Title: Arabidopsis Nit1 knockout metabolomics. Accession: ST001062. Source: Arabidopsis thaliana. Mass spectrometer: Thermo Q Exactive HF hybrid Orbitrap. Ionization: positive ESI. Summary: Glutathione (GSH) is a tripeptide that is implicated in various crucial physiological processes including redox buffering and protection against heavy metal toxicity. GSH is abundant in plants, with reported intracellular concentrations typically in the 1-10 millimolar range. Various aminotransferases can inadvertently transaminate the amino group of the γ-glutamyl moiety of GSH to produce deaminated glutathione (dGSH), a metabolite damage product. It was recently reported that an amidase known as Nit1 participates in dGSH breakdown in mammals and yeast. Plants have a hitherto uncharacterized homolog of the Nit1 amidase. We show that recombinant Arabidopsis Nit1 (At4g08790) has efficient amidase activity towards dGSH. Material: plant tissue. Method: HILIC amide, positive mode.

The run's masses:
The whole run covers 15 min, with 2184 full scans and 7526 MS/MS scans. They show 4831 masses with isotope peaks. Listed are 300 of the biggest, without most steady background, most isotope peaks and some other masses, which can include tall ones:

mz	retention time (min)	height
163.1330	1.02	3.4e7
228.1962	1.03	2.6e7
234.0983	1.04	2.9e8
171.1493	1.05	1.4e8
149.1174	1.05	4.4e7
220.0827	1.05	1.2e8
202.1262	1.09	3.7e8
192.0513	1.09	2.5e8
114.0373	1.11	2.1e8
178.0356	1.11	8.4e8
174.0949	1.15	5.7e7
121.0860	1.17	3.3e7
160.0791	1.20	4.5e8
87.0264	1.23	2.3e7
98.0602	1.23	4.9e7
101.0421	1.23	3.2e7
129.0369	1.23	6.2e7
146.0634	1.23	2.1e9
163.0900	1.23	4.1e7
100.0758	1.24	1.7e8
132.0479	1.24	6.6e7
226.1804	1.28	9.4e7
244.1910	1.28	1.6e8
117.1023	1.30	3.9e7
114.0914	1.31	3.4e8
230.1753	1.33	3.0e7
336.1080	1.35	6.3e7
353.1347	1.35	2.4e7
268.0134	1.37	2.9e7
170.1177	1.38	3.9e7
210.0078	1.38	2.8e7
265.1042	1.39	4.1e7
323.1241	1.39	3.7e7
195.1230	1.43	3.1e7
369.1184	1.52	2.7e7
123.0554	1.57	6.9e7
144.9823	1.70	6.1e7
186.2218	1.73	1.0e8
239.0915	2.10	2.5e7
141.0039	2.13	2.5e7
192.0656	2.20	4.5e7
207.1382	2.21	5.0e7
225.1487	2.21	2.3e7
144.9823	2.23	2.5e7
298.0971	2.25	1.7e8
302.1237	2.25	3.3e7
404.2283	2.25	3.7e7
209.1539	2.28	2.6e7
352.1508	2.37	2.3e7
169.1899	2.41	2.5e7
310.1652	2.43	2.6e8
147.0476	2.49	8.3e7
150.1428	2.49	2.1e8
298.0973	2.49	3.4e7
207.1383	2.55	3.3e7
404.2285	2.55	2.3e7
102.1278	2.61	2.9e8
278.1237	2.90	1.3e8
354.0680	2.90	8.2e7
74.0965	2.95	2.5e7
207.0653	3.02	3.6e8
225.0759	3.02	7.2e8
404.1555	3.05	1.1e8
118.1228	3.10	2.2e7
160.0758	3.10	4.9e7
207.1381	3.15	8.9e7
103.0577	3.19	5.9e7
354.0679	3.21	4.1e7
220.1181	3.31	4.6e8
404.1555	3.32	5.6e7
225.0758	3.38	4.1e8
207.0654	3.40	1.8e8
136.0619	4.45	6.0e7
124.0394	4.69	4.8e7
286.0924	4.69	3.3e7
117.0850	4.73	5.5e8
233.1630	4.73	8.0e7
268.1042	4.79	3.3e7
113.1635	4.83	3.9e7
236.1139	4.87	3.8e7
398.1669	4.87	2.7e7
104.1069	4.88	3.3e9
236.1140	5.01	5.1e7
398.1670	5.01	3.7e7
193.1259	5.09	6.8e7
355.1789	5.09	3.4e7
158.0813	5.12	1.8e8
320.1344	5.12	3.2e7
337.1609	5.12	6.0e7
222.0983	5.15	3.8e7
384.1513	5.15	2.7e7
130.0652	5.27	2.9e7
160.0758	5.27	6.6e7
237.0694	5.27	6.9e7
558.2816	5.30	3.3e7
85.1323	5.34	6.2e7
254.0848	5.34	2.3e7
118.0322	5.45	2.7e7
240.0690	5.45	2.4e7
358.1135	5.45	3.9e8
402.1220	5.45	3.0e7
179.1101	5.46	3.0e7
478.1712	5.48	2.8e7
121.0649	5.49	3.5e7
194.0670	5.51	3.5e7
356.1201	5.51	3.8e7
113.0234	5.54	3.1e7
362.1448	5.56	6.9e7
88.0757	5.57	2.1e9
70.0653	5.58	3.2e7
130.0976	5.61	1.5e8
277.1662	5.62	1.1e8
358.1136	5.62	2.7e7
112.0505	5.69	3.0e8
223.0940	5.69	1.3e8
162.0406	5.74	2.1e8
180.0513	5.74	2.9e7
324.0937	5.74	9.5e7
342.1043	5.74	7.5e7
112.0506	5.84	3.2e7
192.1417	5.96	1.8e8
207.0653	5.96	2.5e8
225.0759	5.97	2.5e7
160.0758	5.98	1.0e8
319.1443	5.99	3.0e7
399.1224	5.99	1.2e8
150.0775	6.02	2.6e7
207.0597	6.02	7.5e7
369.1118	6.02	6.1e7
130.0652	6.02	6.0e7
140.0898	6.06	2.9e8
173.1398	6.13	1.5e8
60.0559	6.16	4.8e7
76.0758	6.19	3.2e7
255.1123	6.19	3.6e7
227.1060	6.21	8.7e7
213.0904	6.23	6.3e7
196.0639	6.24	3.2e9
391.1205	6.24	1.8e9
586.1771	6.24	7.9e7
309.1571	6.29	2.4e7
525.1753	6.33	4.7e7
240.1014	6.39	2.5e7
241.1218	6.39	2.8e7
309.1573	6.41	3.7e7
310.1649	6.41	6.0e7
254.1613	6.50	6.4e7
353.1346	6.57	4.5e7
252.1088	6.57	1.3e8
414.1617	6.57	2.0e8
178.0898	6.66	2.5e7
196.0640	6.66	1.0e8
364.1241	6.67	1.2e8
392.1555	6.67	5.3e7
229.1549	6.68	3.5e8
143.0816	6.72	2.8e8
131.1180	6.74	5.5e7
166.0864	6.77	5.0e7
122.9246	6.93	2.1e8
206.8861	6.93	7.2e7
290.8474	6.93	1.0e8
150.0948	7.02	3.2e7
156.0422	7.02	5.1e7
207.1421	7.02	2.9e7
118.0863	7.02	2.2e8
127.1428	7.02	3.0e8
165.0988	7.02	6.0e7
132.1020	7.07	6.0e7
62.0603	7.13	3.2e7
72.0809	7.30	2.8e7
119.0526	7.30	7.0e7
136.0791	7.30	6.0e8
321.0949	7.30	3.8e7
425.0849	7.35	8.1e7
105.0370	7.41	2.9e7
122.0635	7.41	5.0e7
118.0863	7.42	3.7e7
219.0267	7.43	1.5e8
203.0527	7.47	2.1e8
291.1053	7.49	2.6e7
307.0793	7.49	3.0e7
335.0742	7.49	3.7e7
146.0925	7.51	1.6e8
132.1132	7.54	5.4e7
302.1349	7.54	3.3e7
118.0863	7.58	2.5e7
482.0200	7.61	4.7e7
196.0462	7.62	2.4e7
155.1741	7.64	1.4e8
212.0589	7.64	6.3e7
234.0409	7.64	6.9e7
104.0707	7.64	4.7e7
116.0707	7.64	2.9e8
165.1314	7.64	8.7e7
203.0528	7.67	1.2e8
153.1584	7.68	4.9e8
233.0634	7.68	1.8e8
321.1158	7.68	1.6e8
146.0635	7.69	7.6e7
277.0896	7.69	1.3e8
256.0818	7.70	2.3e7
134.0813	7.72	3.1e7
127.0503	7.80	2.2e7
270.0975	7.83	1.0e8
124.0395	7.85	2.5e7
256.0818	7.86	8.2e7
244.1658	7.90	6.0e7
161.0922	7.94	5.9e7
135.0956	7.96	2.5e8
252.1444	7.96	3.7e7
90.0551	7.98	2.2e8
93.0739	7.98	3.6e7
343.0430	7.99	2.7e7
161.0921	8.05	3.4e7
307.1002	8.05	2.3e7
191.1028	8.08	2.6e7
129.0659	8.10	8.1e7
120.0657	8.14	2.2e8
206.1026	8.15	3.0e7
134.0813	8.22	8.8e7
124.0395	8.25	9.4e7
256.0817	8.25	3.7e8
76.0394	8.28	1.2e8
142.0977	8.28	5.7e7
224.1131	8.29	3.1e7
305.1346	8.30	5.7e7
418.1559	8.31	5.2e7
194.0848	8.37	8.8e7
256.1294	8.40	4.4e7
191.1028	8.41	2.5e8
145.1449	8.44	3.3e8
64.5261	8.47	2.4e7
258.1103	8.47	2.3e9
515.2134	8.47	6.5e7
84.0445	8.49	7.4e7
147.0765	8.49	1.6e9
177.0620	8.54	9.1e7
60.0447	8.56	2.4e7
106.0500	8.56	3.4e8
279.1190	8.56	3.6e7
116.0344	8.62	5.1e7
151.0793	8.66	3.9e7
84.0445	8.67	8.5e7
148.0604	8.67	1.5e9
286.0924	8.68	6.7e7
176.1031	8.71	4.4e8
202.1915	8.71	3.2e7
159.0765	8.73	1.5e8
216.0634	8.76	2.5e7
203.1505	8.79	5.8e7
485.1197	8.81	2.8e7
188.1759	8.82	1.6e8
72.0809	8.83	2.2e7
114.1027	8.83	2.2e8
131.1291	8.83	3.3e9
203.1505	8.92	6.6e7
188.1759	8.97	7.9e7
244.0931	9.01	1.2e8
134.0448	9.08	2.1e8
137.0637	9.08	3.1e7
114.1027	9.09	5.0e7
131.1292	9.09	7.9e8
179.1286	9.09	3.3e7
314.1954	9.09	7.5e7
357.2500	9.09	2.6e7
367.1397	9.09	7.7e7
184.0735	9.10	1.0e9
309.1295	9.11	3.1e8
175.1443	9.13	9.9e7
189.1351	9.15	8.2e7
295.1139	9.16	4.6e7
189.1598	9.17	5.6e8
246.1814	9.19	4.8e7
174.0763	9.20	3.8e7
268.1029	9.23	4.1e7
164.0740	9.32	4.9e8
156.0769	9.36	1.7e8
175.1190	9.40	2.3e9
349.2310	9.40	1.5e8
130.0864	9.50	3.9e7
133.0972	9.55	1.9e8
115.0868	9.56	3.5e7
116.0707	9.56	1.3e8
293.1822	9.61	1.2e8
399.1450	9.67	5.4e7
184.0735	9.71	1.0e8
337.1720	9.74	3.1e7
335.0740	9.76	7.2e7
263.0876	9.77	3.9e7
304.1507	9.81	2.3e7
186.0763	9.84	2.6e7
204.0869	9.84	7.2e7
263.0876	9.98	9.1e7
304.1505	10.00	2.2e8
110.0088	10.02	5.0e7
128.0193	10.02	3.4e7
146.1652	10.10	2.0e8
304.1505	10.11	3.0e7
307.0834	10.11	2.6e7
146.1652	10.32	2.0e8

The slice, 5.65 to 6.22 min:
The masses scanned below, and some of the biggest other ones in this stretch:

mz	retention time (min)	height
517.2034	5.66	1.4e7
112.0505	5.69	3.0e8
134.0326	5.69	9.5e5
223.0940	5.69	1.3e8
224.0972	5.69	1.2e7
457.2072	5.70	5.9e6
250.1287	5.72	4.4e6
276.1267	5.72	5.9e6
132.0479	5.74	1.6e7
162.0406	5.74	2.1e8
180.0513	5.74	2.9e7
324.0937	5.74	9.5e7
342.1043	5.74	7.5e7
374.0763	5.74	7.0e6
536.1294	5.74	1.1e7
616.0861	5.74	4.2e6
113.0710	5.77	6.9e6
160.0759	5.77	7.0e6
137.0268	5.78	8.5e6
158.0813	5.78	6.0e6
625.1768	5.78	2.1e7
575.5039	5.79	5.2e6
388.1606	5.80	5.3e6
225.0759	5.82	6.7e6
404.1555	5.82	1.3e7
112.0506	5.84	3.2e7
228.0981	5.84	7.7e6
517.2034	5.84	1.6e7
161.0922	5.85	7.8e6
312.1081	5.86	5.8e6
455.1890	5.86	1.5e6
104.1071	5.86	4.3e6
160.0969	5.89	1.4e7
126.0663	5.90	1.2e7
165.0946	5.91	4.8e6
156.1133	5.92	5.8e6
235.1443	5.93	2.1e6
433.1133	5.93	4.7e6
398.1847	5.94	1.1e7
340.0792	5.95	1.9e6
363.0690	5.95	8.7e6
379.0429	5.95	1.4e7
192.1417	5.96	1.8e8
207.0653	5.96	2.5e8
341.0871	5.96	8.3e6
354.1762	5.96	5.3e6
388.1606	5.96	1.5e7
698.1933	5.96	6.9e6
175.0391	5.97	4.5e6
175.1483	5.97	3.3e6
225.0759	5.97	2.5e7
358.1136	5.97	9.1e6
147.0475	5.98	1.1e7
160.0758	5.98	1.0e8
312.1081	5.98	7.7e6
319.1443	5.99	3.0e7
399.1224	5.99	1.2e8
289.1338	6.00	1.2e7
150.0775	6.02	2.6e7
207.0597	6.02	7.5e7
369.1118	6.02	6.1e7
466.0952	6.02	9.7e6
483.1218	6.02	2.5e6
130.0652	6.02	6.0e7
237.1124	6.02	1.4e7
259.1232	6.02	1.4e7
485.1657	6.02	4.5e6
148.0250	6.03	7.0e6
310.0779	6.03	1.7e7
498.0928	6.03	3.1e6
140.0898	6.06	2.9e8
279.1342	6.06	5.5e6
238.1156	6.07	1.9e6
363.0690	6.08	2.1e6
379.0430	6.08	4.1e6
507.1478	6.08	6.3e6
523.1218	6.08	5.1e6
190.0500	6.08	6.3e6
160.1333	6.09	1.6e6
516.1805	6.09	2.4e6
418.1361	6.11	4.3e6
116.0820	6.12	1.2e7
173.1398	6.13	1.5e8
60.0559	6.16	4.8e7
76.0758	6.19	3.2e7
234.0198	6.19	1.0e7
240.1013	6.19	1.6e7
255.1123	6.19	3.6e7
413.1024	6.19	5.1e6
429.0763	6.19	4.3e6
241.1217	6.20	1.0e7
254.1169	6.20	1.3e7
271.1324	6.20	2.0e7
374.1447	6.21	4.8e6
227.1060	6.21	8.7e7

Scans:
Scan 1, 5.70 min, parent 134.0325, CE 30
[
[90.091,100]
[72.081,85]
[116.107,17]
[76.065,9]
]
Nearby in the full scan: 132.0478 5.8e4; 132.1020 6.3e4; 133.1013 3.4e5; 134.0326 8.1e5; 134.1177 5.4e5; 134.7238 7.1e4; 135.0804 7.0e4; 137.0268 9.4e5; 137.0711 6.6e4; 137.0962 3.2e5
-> Ion formula C4H5N3NaO+; adduct and structure open. This ion alone may not settle the call.

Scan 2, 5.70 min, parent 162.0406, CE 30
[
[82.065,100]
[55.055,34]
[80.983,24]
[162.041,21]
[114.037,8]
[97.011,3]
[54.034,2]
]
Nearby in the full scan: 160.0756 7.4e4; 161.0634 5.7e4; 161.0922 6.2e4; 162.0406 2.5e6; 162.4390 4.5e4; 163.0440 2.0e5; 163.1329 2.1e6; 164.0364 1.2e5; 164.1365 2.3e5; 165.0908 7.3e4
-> Ion formula C6H12NS2+; adduct and structure open. Confidence 0.99.
Fragment ions:
- m/z 55.055 C4H7+
- m/z 80.983 CH5S2+
- m/z 82.065 C5H8N+
- m/z 114.037 C5H8NS+
- m/z 162.041 C6H12NS2+ precursor

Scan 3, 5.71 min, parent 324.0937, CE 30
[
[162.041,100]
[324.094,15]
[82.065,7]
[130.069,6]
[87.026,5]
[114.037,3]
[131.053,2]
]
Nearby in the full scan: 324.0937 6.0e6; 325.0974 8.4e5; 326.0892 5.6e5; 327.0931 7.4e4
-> Ion formula probably C12H22NO5S2+. Confidence 0.84.
Fragment ions:
- m/z 82.065 C5H8N+
- m/z 87.026 C4H7S+
- m/z 130.069 C6H12NS+
- m/z 162.041 C6H12NS2+
- m/z 324.094 C12H22NO5S2+ precursor

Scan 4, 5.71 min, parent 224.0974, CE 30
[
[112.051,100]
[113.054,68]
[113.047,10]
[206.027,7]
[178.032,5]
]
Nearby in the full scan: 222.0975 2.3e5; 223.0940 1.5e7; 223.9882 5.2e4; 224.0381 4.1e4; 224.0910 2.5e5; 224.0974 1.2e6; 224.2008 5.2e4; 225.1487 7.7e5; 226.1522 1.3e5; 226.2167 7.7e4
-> Ion formula C8H11N6O2+; adduct and structure open. The selected precursor is its M+1 isotope peak. Confidence 0.96.

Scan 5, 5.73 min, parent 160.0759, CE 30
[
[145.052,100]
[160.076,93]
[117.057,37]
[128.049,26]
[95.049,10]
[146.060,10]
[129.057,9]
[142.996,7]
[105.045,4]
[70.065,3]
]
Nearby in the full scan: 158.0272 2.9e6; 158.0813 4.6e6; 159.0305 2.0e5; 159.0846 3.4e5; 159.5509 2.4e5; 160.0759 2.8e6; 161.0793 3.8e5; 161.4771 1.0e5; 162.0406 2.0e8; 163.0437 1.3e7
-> Ion formula C10H10NO+; adduct and structure open. Confidence 0.99.
Fragment ions:
- m/z 95.049 C6H7O+
- m/z 117.057 C8H7N+•
- m/z 128.049 C9H6N+
- m/z 145.052 C9H7NO+•
- m/z 146.060 C9H8NO+
- m/z 160.076 C10H10NO+ precursor

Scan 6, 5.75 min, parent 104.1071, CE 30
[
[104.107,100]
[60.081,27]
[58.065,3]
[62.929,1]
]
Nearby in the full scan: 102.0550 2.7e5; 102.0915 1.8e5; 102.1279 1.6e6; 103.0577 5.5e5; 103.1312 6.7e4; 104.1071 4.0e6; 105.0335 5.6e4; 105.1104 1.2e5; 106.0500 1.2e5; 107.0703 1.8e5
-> Ion formula C5H14NO+; adduct and structure open. Confidence 1.00. Likely class: Organonitrogen compounds. Possibly formed in the source.
Fragment ions:
- m/z 58.065 C3H8N+
- m/z 60.081 C3H10N+
- m/z 104.107 C5H14NO+ precursor

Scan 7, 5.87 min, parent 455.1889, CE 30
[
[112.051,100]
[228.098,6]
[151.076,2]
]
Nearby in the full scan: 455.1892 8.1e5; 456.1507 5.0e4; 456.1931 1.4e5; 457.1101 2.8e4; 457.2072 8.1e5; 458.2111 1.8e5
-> [2M+H]+ of C9H13N3O4, probably Deoxycytidine, N=c1ccn(C2CC(O)C(CO)O2)c(O)n1. Confidence 0.76. Likely class: Pyrimidine nucleosides. This ion alone may not settle the call.
Fragment ions:
- m/z 112.051 C4H6N3O+
- m/z 228.098 C9H14N3O4+

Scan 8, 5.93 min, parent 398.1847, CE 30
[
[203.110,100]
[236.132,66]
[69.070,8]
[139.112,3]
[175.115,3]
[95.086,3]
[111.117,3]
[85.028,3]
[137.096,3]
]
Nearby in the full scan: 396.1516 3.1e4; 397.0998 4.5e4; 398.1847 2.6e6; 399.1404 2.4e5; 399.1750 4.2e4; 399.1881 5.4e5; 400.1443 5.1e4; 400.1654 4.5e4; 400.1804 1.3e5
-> Ion C16H32NO8S+, likely [M+H]+ of C16H31NO8S; structure open. Confidence 0.83.
Fragment ions:
- m/z 69.070 C5H9+
- m/z 203.110 C10H19O2S+
- m/z 236.132 C10H22NO3S+

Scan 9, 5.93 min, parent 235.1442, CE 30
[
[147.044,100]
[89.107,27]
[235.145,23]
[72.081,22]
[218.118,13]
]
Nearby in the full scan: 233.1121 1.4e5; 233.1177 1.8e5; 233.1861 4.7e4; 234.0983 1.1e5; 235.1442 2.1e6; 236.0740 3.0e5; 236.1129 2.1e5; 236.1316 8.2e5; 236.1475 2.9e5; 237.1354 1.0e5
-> [M+H]+ of C13H18N2O2, probably Coumaroyl putrescin, NCCCCNC(=O)C=Cc1ccc(O)cc1. Confidence 0.90. Likely class: Cinnamic acids and derivatives.
Candidates for C13H18N2O2 [M+H]+, with the chance of each:
- Coumaroyl putrescin, NCCCCNC(=O)C=Cc1ccc(O)cc1: 90%
- other: 10%
Fragment ions:
- m/z 72.081 C4H10N+
- m/z 89.107 C4H13N2+
- m/z 147.044 C9H7O2+ coumaroyl acylium
- m/z 218.118 C13H16NO2+
- m/z 235.145 C13H19N2O2+ precursor

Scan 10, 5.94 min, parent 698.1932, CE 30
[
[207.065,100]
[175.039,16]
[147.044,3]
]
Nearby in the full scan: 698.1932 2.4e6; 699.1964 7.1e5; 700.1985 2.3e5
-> Ion C30H36NO18+, likely [M+NH4]+ of C30H32O18; structure open. Confidence 0.87.
Fragment ions:
- m/z 175.039 C10H7O3+
- m/z 207.065 C11H11O4+

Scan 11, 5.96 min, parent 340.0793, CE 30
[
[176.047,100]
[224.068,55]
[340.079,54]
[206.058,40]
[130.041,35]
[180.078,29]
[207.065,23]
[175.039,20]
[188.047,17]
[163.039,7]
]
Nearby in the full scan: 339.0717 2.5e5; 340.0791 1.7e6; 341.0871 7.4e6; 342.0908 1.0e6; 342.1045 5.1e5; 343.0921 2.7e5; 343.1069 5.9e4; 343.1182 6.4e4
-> Ion formula probably C13H19KNO7+. This ion alone may not settle the call. Confidence 0.65.
Fragment ions:
- m/z 130.041 C9H6O+•
- m/z 163.039 C9H7O3+
- m/z 175.039 C10H7O3+
- m/z 176.047 C8H11KNO+
- m/z 180.078 C8H15KNO+
- m/z 188.047 C9H11KNO+
- m/z 206.058 C9H13KNO2+
- m/z 207.065 C11H11O4+
- m/z 224.068 C9H15KNO3+
- m/z 340.079 C13H19KNO7+ precursor

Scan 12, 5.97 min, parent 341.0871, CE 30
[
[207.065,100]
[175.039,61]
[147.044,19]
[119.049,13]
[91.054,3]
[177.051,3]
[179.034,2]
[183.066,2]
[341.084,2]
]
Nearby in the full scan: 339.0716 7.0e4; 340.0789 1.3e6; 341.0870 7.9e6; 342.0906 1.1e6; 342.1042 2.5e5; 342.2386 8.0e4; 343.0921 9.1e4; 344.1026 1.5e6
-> Neutral formula C15H16O9 ([M+H]+); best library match Sinapoyl malate, SMILES C(=O)(O)CC(OC(=O)C=Cc1cc(OC)c(O)c(OC)c1)C(=O)O.
Fragment ions:
- m/z 91.054 C7H7+ benzyl/tropylium
- m/z 119.049 C8H7O+
- m/z 147.044 C9H7O2+ coumaroyl acylium
- m/z 175.039 C10H7O3+
- m/z 207.065 C11H11O4+
- m/z 341.084 C15H17O9+ precursor

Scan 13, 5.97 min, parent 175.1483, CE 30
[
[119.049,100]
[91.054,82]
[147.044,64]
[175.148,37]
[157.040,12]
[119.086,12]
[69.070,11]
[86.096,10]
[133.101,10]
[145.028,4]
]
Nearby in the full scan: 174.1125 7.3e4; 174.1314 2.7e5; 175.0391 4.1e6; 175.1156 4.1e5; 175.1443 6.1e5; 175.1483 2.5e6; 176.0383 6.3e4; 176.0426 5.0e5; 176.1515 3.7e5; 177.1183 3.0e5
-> Fragments with one fitting formula: 133.101 C10H13+, 119.086 C9H11+, 91.054 C7H7+, 69.070 C5H9+. Possible markers: 91.054 (benzyl or tropylium). The spectrum may be mixed.

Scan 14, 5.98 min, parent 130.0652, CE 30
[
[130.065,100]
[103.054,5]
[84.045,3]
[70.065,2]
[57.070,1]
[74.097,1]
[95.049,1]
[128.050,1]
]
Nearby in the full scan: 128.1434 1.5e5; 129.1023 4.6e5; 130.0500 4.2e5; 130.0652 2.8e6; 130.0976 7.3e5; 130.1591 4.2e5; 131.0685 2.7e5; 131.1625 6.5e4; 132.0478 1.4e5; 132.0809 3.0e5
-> Ion formula C9H8N+; adduct and structure open.

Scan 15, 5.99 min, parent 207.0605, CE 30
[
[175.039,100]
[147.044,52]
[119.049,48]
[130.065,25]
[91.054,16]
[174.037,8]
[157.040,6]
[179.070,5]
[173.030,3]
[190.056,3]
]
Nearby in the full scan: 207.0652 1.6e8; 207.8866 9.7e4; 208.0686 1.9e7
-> Fragments with one fitting formula: 130.065 C9H8N+, 91.054 C7H7+. Possible markers: 130.065 (indole methylene), 91.054 (benzyl or tropylium). The spectrum may be mixed.

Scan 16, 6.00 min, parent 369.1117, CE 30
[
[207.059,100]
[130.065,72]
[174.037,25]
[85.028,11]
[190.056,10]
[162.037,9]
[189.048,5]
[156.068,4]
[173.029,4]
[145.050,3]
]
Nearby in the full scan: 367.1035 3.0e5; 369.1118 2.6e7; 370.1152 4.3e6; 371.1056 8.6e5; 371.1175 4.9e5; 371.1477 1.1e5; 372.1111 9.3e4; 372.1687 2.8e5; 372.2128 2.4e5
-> [M+H]+ of C16H20N2O6S, probably 3-Indolylmethyldesulfoglucosinolate, OCC1OC(SC(Cc2c[nH]c3ccccc23)=NO)C(O)C(O)C1O. Confidence 0.78.
Candidates for C16H20N2O6S [M+H]+, with the chance of each:
- 3-Indolylmethyldesulfoglucosinolate, OCC1OC(SC(Cc2c[nH]c3ccccc23)=NO)C(O)C(O)C1O: 78%
- other: 22%
Fragment ions:
- m/z 85.028 C4H5O2+
- m/z 130.065 C9H8N+ indolylmethyl (quinolinium)
- m/z 162.037 C9H8NS+
- m/z 174.037 C10H8NS+
- m/z 189.048 C10H9N2S+
- m/z 207.059 C10H11N2OS+

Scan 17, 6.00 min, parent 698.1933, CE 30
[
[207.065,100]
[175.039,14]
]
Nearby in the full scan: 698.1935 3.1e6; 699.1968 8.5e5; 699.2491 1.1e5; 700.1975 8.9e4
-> Elutes with scan 12, and together they fit one molecule, C15H16O9, as [M+H]+ there and [2M+NH4]+ here. So this ion is probably C30H36NO18+.
Fragment ions:
- m/z 175.039 C10H7O3+
- m/z 207.065 C11H11O4+

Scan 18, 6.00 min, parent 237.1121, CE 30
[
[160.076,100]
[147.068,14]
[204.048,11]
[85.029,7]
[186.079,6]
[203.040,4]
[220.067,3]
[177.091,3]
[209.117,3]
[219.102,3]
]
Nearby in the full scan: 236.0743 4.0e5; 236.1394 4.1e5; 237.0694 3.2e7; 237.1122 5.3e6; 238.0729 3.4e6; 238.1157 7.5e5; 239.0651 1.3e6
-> Ion formula C13H17O4+; adduct and structure open. A better scan would help confirm this. Some main peaks are unassigned, so the spectrum may be mixed. The spectrum may be mixed.

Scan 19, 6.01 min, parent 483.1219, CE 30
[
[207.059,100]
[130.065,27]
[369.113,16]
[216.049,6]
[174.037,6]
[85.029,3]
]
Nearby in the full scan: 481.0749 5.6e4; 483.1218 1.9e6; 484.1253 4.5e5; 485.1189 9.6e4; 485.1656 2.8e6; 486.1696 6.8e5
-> Ion formula probably C16H27N4O9S2+. Confidence 0.54.
Fragment ions:
- m/z 130.065 C9H8N+
- m/z 174.037 C10H8NS+
- m/z 207.059 C10H11N2OS+

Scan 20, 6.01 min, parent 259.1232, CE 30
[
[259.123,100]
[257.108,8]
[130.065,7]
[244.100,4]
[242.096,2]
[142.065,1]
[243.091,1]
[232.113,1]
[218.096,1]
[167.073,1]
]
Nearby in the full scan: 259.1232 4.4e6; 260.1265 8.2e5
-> Ion formula C18H15N2+; adduct and structure open. Confidence 1.00.
Fragment ions:
- m/z 130.065 C9H8N+
- m/z 142.065 C10H8N+
- m/z 218.096 C16H12N+
- m/z 232.113 C17H14N+
- m/z 242.096 C18H12N+
- m/z 244.100 C17H12N2+•
- m/z 259.123 C18H15N2+ precursor

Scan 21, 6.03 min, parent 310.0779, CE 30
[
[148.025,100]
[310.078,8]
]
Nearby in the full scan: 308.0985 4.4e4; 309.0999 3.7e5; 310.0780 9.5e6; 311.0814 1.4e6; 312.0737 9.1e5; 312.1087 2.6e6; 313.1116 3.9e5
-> Ion formula probably C11H20NO5S2+. Confidence 0.51.
Candidates for C11H19NO5S2 [M+H]+, with the chance of each:
- CSC=CCC(=N)SC1OC(CO)C(O)C(O)C1O (in silico): 12%
- other: 88%
Fragment ions:
- m/z 148.025 C5H10NS2+
- m/z 310.078 C11H20NO5S2+ precursor

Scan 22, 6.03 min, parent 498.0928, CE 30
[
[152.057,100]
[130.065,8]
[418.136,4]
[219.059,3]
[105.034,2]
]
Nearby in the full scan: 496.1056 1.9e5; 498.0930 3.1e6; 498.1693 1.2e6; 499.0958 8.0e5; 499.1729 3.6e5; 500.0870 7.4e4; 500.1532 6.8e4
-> Ion C18H20N5O10S+, likely [M+H]+ of C18H19N5O10S; structure open. Confidence 0.75. Likely class: Purine nucleosides.
Fragment ions:
- m/z 130.065 C9H8N+
- m/z 152.057 C5H6N5O+
- m/z 418.136 C18H20N5O7+

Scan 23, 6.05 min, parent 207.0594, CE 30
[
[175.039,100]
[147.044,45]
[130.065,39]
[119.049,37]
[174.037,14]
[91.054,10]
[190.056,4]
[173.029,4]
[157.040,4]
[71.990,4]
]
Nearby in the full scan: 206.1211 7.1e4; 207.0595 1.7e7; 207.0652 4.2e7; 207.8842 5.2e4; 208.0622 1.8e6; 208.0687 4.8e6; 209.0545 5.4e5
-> Ion formula C10H11N2OS+; adduct and structure open. A better scan would help confirm this. Some main peaks are unassigned, so the spectrum may be mixed. The spectrum may be mixed.

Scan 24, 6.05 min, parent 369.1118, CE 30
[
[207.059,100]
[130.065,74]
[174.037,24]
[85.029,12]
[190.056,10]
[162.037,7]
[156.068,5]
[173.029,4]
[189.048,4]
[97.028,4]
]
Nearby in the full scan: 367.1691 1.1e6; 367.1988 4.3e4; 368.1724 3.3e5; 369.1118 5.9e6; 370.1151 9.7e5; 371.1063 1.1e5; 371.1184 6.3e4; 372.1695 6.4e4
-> [M+H]+ of C16H20N2O6S, probably 3-Indolylmethyldesulfoglucosinolate, OCC1OC(SC(Cc2c[nH]c3ccccc23)=NO)C(O)C(O)C1O. Confidence 0.78.
Candidates for C16H20N2O6S [M+H]+, with the chance of each:
- 3-Indolylmethyldesulfoglucosinolate, OCC1OC(SC(Cc2c[nH]c3ccccc23)=NO)C(O)C(O)C1O: 78%
- other: 22%
Fragment ions:
- m/z 85.029 C4H5O2+
- m/z 130.065 C9H8N+ indolylmethyl (quinolinium)
- m/z 162.037 C9H8NS+
- m/z 174.037 C10H8NS+
- m/z 189.048 C10H9N2S+
- m/z 207.059 C10H11N2OS+

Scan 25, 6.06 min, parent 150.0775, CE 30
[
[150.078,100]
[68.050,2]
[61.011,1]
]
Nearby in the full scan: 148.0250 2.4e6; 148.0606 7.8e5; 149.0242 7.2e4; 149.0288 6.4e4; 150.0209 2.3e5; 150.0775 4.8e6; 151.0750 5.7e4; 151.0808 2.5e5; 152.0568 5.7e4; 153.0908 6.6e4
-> Ion C6H8N5+, likely [M+H]+ of C6H7N5; structure open. A better scan would help confirm this. Confidence 0.81.
Candidates for C6H7N5 [M+H]+, with the chance of each:
- CNc1ncnc2nc[nH]c12: 15%
- other: 85%
Fragment ions:
- m/z 68.050 C4H6N+
- m/z 150.078 C6H8N5+ precursor

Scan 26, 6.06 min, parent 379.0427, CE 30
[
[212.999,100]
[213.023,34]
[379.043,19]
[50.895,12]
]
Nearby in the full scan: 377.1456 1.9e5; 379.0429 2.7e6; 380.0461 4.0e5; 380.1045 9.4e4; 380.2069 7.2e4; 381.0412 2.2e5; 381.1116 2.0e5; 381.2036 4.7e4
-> Ion formula C15H16KO9+; adduct and structure open. This ion alone may not settle the call.

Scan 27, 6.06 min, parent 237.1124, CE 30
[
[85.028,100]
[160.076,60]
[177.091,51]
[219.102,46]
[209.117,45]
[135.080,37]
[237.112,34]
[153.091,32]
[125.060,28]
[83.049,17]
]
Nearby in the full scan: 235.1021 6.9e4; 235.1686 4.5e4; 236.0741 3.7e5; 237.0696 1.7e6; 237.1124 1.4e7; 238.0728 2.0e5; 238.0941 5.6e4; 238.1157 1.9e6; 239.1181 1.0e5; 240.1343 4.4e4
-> Ion C13H17O4+, likely [M+H]+ of C13H16O4; structure open. Confidence 0.89.
Fragment ions:
- m/z 83.049 C5H7O+
- m/z 85.028 C4H5O2+
- m/z 125.060 C7H9O2+
- m/z 135.080 C9H11O+
- m/z 153.091 C9H13O2+
- m/z 177.091 C11H13O2+
- m/z 209.117 C12H17O3+
- m/z 219.102 C13H15O3+
- m/z 237.112 C13H17O4+ precursor

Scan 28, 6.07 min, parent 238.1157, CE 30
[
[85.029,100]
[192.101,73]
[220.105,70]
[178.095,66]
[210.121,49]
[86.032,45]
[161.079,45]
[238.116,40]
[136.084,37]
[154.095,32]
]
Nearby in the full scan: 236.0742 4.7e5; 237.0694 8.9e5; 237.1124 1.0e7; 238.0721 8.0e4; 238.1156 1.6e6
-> Ion formula C13H17O4+; adduct and structure open. The selected precursor is its M+1 isotope peak.

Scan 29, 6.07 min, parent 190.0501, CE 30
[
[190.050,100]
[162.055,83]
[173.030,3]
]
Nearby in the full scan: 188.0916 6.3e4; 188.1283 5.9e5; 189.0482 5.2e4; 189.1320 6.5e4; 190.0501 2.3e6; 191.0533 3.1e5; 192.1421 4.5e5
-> [M+H]+ of C10H7NO3; best candidate, uncertain: Kynurenic acid, O=C(O)c1cc(=O)c2ccccc2[nH]1. Confidence 0.52.
Candidates for C10H7NO3 [M+H]+, with the chance of each:
- Kynurenic acid, O=C(O)c1cc(=O)c2ccccc2[nH]1: 52%
- 8-hydroxy-2-quinolinecarboxylic acid, O=C(O)c1ccc2cccc(O)c2n1: 10%
- other: 38%
Fragment ions:
- m/z 162.055 C9H8NO2+
- m/z 190.050 C10H8NO3+ precursor

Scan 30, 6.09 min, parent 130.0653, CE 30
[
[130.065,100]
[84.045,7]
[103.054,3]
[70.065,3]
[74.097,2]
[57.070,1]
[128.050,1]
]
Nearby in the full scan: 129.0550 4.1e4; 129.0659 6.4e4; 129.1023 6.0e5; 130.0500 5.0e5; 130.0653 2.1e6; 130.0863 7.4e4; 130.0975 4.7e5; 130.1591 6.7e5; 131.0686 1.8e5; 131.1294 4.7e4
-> Appears at about the same time as scan 16, whose fragments include this mass, so it may be a piece broken off in the ion source. From this scan alone: Ion formula C9H8N+; adduct and structure open. A better scan would help confirm this.

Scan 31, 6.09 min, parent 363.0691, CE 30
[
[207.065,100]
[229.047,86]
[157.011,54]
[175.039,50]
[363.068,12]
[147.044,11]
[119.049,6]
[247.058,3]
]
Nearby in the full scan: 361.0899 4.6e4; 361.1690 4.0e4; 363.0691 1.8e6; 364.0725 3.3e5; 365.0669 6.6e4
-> [M+Na]+ of C15H16O9, probably Sinapoyl malate, COc1cc(C=CC(=O)OC(CC(=O)O)C(=O)O)cc(OC)c1O. Confidence 0.83.
Candidates for C15H16O9 [M+Na]+, with the chance of each:
- Sinapoyl malate, COc1cc(C=CC(=O)OC(CC(=O)O)C(=O)O)cc(OC)c1O: 83%
- other: 17%
Fragment ions:
- m/z 119.049 C8H7O+
- m/z 147.044 C9H7O2+ coumaroyl acylium
- m/z 157.011 C4H6NaO5+
- m/z 175.039 C10H7O3+
- m/z 207.065 C11H11O4+
- m/z 229.047 C11H10NaO4+
- m/z 363.068 C15H16NaO9+ precursor

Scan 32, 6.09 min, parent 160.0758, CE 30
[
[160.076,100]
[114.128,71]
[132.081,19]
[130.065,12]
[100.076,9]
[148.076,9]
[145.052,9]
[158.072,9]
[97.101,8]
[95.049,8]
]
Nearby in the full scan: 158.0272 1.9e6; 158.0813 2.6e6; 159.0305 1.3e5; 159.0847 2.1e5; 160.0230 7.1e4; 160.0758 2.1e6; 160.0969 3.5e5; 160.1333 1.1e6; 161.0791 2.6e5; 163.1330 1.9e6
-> Ion formula C10H10NO+; adduct and structure open.

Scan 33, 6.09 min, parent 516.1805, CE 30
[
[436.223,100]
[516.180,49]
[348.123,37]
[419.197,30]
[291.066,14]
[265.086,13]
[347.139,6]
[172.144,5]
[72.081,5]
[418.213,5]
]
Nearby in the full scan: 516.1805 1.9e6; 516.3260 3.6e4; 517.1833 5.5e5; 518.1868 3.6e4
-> Tentatively cadabicine sulfate, O=C1C=Cc2ccc(OS(=O)(=O)O)c(c2)Oc2ccc(cc2)C=CC(=O)NCCCNCCCCN1 or a related isomer (C25H29N3O7S, [M+H]+). Confidence 0.52. Likely class: Macrolactams.
Candidates for C25H29N3O7S [M+H]+, with the chance of each:
- cadabicine sulfate, O=C1C=Cc2ccc(OS(=O)(=O)O)c(c2)Oc2ccc(cc2)C=CC(=O)NCCCNCCCCN1: 33%
- O=C1C=Cc2ccc(cc2)Oc2cc(ccc2OS(=O)(=O)O)C=CC(=O)NCCCNCCCCN1 (in silico): 5%
- other: 62%
Fragment ions:
- m/z 72.081 C4H10N+
- m/z 172.144 C8H18N3O+
- m/z 347.139 C21H19N2O3+
- m/z 418.213 C25H28N3O3+
- m/z 419.197 C25H27N2O4+
- m/z 436.223 C25H30N3O4+
- m/z 516.180 C25H30N3O7S+ precursor

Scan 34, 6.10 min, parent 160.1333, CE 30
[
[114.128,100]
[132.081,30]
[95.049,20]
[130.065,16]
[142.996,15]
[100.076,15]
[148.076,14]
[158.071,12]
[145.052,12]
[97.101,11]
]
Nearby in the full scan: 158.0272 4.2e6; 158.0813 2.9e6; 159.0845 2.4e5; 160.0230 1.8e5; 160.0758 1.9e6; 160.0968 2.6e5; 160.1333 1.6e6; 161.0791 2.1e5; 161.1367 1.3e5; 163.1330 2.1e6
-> Ion formula C8H18NO2+; adduct and structure open. Confidence 1.00. Likely class: Carboxylic acids and derivatives.
Fragment ions:
- m/z 97.101 C7H13+
- m/z 100.076 C5H10NO+
- m/z 114.128 C7H16N+

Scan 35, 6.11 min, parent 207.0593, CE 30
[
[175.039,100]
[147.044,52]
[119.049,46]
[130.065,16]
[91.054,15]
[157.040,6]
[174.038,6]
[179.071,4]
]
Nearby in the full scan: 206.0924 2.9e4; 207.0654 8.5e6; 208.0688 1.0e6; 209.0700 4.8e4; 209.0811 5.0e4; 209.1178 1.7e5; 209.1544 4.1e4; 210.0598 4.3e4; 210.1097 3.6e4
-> Appears at about the same time as scan 24, whose fragments include this mass, so it may be a piece broken off in the ion source. Going by this scan only: Ion formula C10H11N2OS+; adduct and structure open. A better scan would help confirm this. Some main peaks are unassigned, so the spectrum may be mixed. The spectrum may be mixed.

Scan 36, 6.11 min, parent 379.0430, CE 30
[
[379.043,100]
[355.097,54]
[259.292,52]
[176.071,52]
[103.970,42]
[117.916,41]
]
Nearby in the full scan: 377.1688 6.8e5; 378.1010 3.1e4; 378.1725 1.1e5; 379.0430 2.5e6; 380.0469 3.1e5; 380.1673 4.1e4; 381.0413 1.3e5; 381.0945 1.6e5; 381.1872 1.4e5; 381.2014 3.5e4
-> Ion formula C15H16KO9+; adduct and structure open. This ion alone may not settle the call.

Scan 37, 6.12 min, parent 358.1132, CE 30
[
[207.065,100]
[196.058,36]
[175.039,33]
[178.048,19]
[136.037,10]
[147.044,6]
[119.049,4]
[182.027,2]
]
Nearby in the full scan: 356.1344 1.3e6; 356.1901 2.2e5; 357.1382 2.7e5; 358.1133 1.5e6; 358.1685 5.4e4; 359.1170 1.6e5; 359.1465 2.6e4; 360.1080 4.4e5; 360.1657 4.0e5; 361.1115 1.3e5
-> Comes out with scan 12, and the two masses fit one molecule, C15H16O9, as [M+H]+ there and [M+NH4]+ here. [M+NH4]+ of C15H16O9; best candidate, uncertain: Sinapoyl malate, COc1cc(C=CC(=O)OC(CC(=O)O)C(=O)O)cc(OC)c1O. Confidence 0.53. Likely class: Cinnamic acids and derivatives.
Candidates for C15H16O9 [M+NH4]+, with the chance of each:
- Sinapoyl malate, COc1cc(C=CC(=O)OC(CC(=O)O)C(=O)O)cc(OC)c1O: 53%
- other: 47%
Fragment ions:
- m/z 119.049 C8H7O+
- m/z 147.044 C9H7O2+
- m/z 175.039 C10H7O3+
- m/z 207.065 C11H11O4+

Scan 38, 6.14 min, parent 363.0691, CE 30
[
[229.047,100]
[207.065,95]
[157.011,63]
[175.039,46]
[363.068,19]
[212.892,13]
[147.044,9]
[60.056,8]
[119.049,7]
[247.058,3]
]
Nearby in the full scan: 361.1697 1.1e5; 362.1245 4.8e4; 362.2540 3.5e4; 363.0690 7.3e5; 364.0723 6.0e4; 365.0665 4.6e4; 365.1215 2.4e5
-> [M+Na]+ of C15H16O9; best candidate, uncertain: Sinapoyl malate, COc1cc(C=CC(=O)OC(CC(=O)O)C(=O)O)cc(OC)c1O. Confidence 0.67. Likely class: Cinnamic acids and derivatives.
Candidates for C15H16O9 [M+Na]+, with the chance of each:
- Sinapoyl malate, COc1cc(C=CC(=O)OC(CC(=O)O)C(=O)O)cc(OC)c1O: 67%
- other: 33%
Fragment ions:
- m/z 119.049 C8H7O+
- m/z 147.044 C9H7O2+
- m/z 157.011 C4H6NaO5+
- m/z 175.039 C10H7O3+
- m/z 207.065 C11H11O4+
- m/z 229.047 C11H10NaO4+
- m/z 363.068 C15H16NaO9+ precursor

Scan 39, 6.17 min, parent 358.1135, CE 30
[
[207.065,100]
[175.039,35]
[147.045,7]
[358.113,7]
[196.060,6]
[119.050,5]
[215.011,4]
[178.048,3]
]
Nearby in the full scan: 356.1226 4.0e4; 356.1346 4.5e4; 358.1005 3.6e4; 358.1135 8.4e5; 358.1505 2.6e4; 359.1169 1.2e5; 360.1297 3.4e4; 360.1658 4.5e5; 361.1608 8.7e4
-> This mass peaks at the same time as that of scan 12, and together they fit one molecule, C15H16O9, as [M+H]+ there and [M+NH4]+ here. [M+NH4]+ of C15H16O9; best candidate, uncertain: Sinapoyl malate, COc1cc(C=CC(=O)OC(CC(=O)O)C(=O)O)cc(OC)c1O. Confidence 0.55. Likely class: Cinnamic acids and derivatives.
Candidates for C15H16O9 [M+NH4]+, with the chance of each:
- Sinapoyl malate, COc1cc(C=CC(=O)OC(CC(=O)O)C(=O)O)cc(OC)c1O: 55%
- other: 45%
Fragment ions:
- m/z 119.050 C8H7O+
- m/z 147.045 C9H7O2+
- m/z 175.039 C10H7O3+
- m/z 196.060 C9H10NO4+
- m/z 207.065 C11H11O4+
- m/z 358.113 C15H20NO9+ precursor

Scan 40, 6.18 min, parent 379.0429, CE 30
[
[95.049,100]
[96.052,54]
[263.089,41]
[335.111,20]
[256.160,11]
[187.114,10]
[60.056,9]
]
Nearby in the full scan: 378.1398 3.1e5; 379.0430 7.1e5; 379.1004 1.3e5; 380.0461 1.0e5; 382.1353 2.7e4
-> Ion formula C15H16KO9+; adduct and structure open. This ion alone may not settle the call.

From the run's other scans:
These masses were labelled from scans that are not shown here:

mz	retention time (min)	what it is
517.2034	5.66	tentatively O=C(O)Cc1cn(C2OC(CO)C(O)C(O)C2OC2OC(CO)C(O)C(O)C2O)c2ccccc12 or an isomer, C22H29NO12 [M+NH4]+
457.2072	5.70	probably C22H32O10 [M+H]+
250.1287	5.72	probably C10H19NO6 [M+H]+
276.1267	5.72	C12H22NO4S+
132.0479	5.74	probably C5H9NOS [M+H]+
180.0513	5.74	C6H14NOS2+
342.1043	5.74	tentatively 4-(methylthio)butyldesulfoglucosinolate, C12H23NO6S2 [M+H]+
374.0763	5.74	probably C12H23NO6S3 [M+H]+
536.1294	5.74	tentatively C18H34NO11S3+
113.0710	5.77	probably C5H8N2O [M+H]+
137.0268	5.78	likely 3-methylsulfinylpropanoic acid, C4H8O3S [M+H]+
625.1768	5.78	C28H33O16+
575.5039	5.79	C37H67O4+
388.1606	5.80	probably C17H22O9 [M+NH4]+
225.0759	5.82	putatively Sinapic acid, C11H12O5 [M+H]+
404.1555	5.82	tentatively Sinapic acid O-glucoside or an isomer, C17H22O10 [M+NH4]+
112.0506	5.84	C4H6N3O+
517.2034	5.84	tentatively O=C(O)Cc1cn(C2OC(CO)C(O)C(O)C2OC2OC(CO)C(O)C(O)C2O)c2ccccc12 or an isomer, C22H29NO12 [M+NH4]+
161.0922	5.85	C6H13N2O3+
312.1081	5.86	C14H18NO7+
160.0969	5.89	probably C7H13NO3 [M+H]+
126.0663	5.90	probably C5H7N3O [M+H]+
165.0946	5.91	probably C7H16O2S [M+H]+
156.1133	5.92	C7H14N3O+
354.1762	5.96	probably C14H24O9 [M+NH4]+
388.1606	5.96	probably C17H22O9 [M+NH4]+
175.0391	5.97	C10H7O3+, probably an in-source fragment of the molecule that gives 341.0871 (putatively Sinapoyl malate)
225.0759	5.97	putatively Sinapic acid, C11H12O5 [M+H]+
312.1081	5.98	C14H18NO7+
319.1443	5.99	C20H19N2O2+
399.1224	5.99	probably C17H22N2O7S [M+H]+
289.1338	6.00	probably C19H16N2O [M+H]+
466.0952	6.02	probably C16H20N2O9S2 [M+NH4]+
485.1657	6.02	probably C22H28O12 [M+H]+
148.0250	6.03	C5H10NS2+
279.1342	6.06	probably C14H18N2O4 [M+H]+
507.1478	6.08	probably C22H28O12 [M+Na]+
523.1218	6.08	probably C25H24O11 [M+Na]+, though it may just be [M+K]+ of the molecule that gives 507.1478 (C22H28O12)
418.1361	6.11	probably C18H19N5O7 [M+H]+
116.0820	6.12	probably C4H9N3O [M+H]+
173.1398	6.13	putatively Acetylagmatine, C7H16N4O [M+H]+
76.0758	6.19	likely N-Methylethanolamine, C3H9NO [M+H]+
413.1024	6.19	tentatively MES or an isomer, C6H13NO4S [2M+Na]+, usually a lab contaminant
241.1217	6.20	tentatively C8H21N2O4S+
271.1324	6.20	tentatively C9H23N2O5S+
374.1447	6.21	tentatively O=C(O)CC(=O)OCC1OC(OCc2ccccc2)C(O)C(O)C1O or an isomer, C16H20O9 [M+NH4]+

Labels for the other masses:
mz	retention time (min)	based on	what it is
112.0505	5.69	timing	probably [M+H]+ of the molecule that gives 134.0326 (C4H5N3O)
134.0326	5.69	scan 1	probably C4H5N3NaO+, which with 112.0505 and 223.0940 fits [M+Na]+ of C4H5N3O
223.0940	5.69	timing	probably [2M+H]+ of the molecule that gives 134.0326 (C4H5N3O)
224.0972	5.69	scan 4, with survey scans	probably an isotope peak of 223.0940
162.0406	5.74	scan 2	C6H12NS2+
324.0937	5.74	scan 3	tentatively C12H22NO5S2+
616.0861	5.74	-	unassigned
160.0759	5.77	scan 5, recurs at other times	C10H10NO+ (perhaps background, or a peak's tail)
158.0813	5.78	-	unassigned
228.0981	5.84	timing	probably [M+H]+ of the molecule that gives 455.1890 (likely Deoxycytidine)
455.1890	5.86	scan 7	likely Deoxycytidine, C9H13N3O4 [2M+H]+
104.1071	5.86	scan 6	C5H14NO+
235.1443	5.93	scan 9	likely Coumaroyl putrescin, C13H18N2O2 [M+H]+
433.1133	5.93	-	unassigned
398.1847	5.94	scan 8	probably C16H31NO8S [M+H]+
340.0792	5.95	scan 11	tentatively C13H19KNO7+
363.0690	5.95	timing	probably [M+Na]+ of the molecule that gives 341.0871 (putatively Sinapoyl malate)
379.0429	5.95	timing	probably [M+K]+ of the molecule that gives 341.0871 (putatively Sinapoyl malate)
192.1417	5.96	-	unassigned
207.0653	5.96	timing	probably [M+H-H2O]+ of the molecule that gives 225.0759 (putatively Sinapic acid)
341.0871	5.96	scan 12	putatively Sinapoyl malate, C15H16O9 [M+H]+
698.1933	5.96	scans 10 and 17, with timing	probably [2M+NH4]+ of the molecule that gives 341.0871 (putatively Sinapoyl malate)
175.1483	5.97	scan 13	unassigned
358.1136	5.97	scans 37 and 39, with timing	probably [M+NH4]+ of the molecule that gives 341.0871 (putatively Sinapoyl malate)
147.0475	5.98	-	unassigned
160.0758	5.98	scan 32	probably C10H10NO+
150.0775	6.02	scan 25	probably C6H7N5 [M+H]+
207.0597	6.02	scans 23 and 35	probably C10H11N2OS+ (the spectrum may be mixed)
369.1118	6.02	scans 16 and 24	likely 3-Indolylmethyldesulfoglucosinolate, C16H20N2O6S [M+H]+
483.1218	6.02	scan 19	tentatively C16H27N4O9S2+
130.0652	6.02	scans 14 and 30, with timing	C9H8N+, probably an in-source fragment of the molecule that gives 369.1118 (likely 3-Indolylmethyldesulfoglucosinolate)
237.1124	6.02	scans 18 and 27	probably C13H16O4 [M+H]+
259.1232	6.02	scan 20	C18H15N2+
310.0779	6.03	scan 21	tentatively C11H20NO5S2+
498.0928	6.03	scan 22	probably C18H19N5O10S [M+H]+
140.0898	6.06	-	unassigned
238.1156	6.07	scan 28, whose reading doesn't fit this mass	unassigned
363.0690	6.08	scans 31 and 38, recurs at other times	likely Sinapoyl malate, C15H16O9 [M+Na]+ (perhaps background, or a peak's tail)
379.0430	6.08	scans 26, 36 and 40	probably C15H16KO9+
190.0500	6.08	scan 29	tentatively Kynurenic acid, C10H7NO3 [M+H]+
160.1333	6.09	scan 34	C8H18NO2+
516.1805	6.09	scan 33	tentatively cadabicine sulfate or an isomer, C25H29N3O7S [M+H]+
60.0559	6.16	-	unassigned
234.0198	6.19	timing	probably [M+K]+ of the molecule that gives 413.1024 (tentatively MES or an isomer), usually a lab contaminant
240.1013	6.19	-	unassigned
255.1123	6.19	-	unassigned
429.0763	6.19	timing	probably [2M+K]+ of the molecule that gives 413.1024 (tentatively MES or an isomer), usually a lab contaminant
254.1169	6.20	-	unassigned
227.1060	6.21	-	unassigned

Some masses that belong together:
- At 5.69 min, 3 masses probably come from one molecule, C4H5N3O: 134.0326 [M+Na]+, 112.0505 [M+H]+ and 223.0940 [2M+H]+.
- At 5.86 min, 2 masses probably come from one molecule, likely Deoxycytidine (C9H13N3O4): 455.1890 [2M+H]+ and 228.0981 [M+H]+.
- At 5.96 min, 6 masses probably come from one molecule, putatively Sinapoyl malate (C15H16O9): 341.0871 [M+H]+, 363.0690 [M+Na]+, 358.1136 [M+NH4]+, 379.0429 [M+K]+, 698.1933 [2M+NH4]+ and 175.0391 fragment.
- At 5.97 min, 2 masses probably come from one molecule, putatively Sinapic acid (C11H12O5): 225.0759 [M+H]+ and 207.0653 [M+H-H2O]+.
- At 6.02 min, 2 masses probably come from one molecule, likely 3-Indolylmethyldesulfoglucosinolate (C16H20N2O6S): 369.1118 [M+H]+ and 130.0652 fragment.
- At 6.19 min, 3 masses probably come from one molecule, tentatively MES or an isomer (C6H13NO4S), usually a lab contaminant: 413.1024 [2M+Na]+, 234.0198 [M+K]+ and 429.0763 [2M+K]+.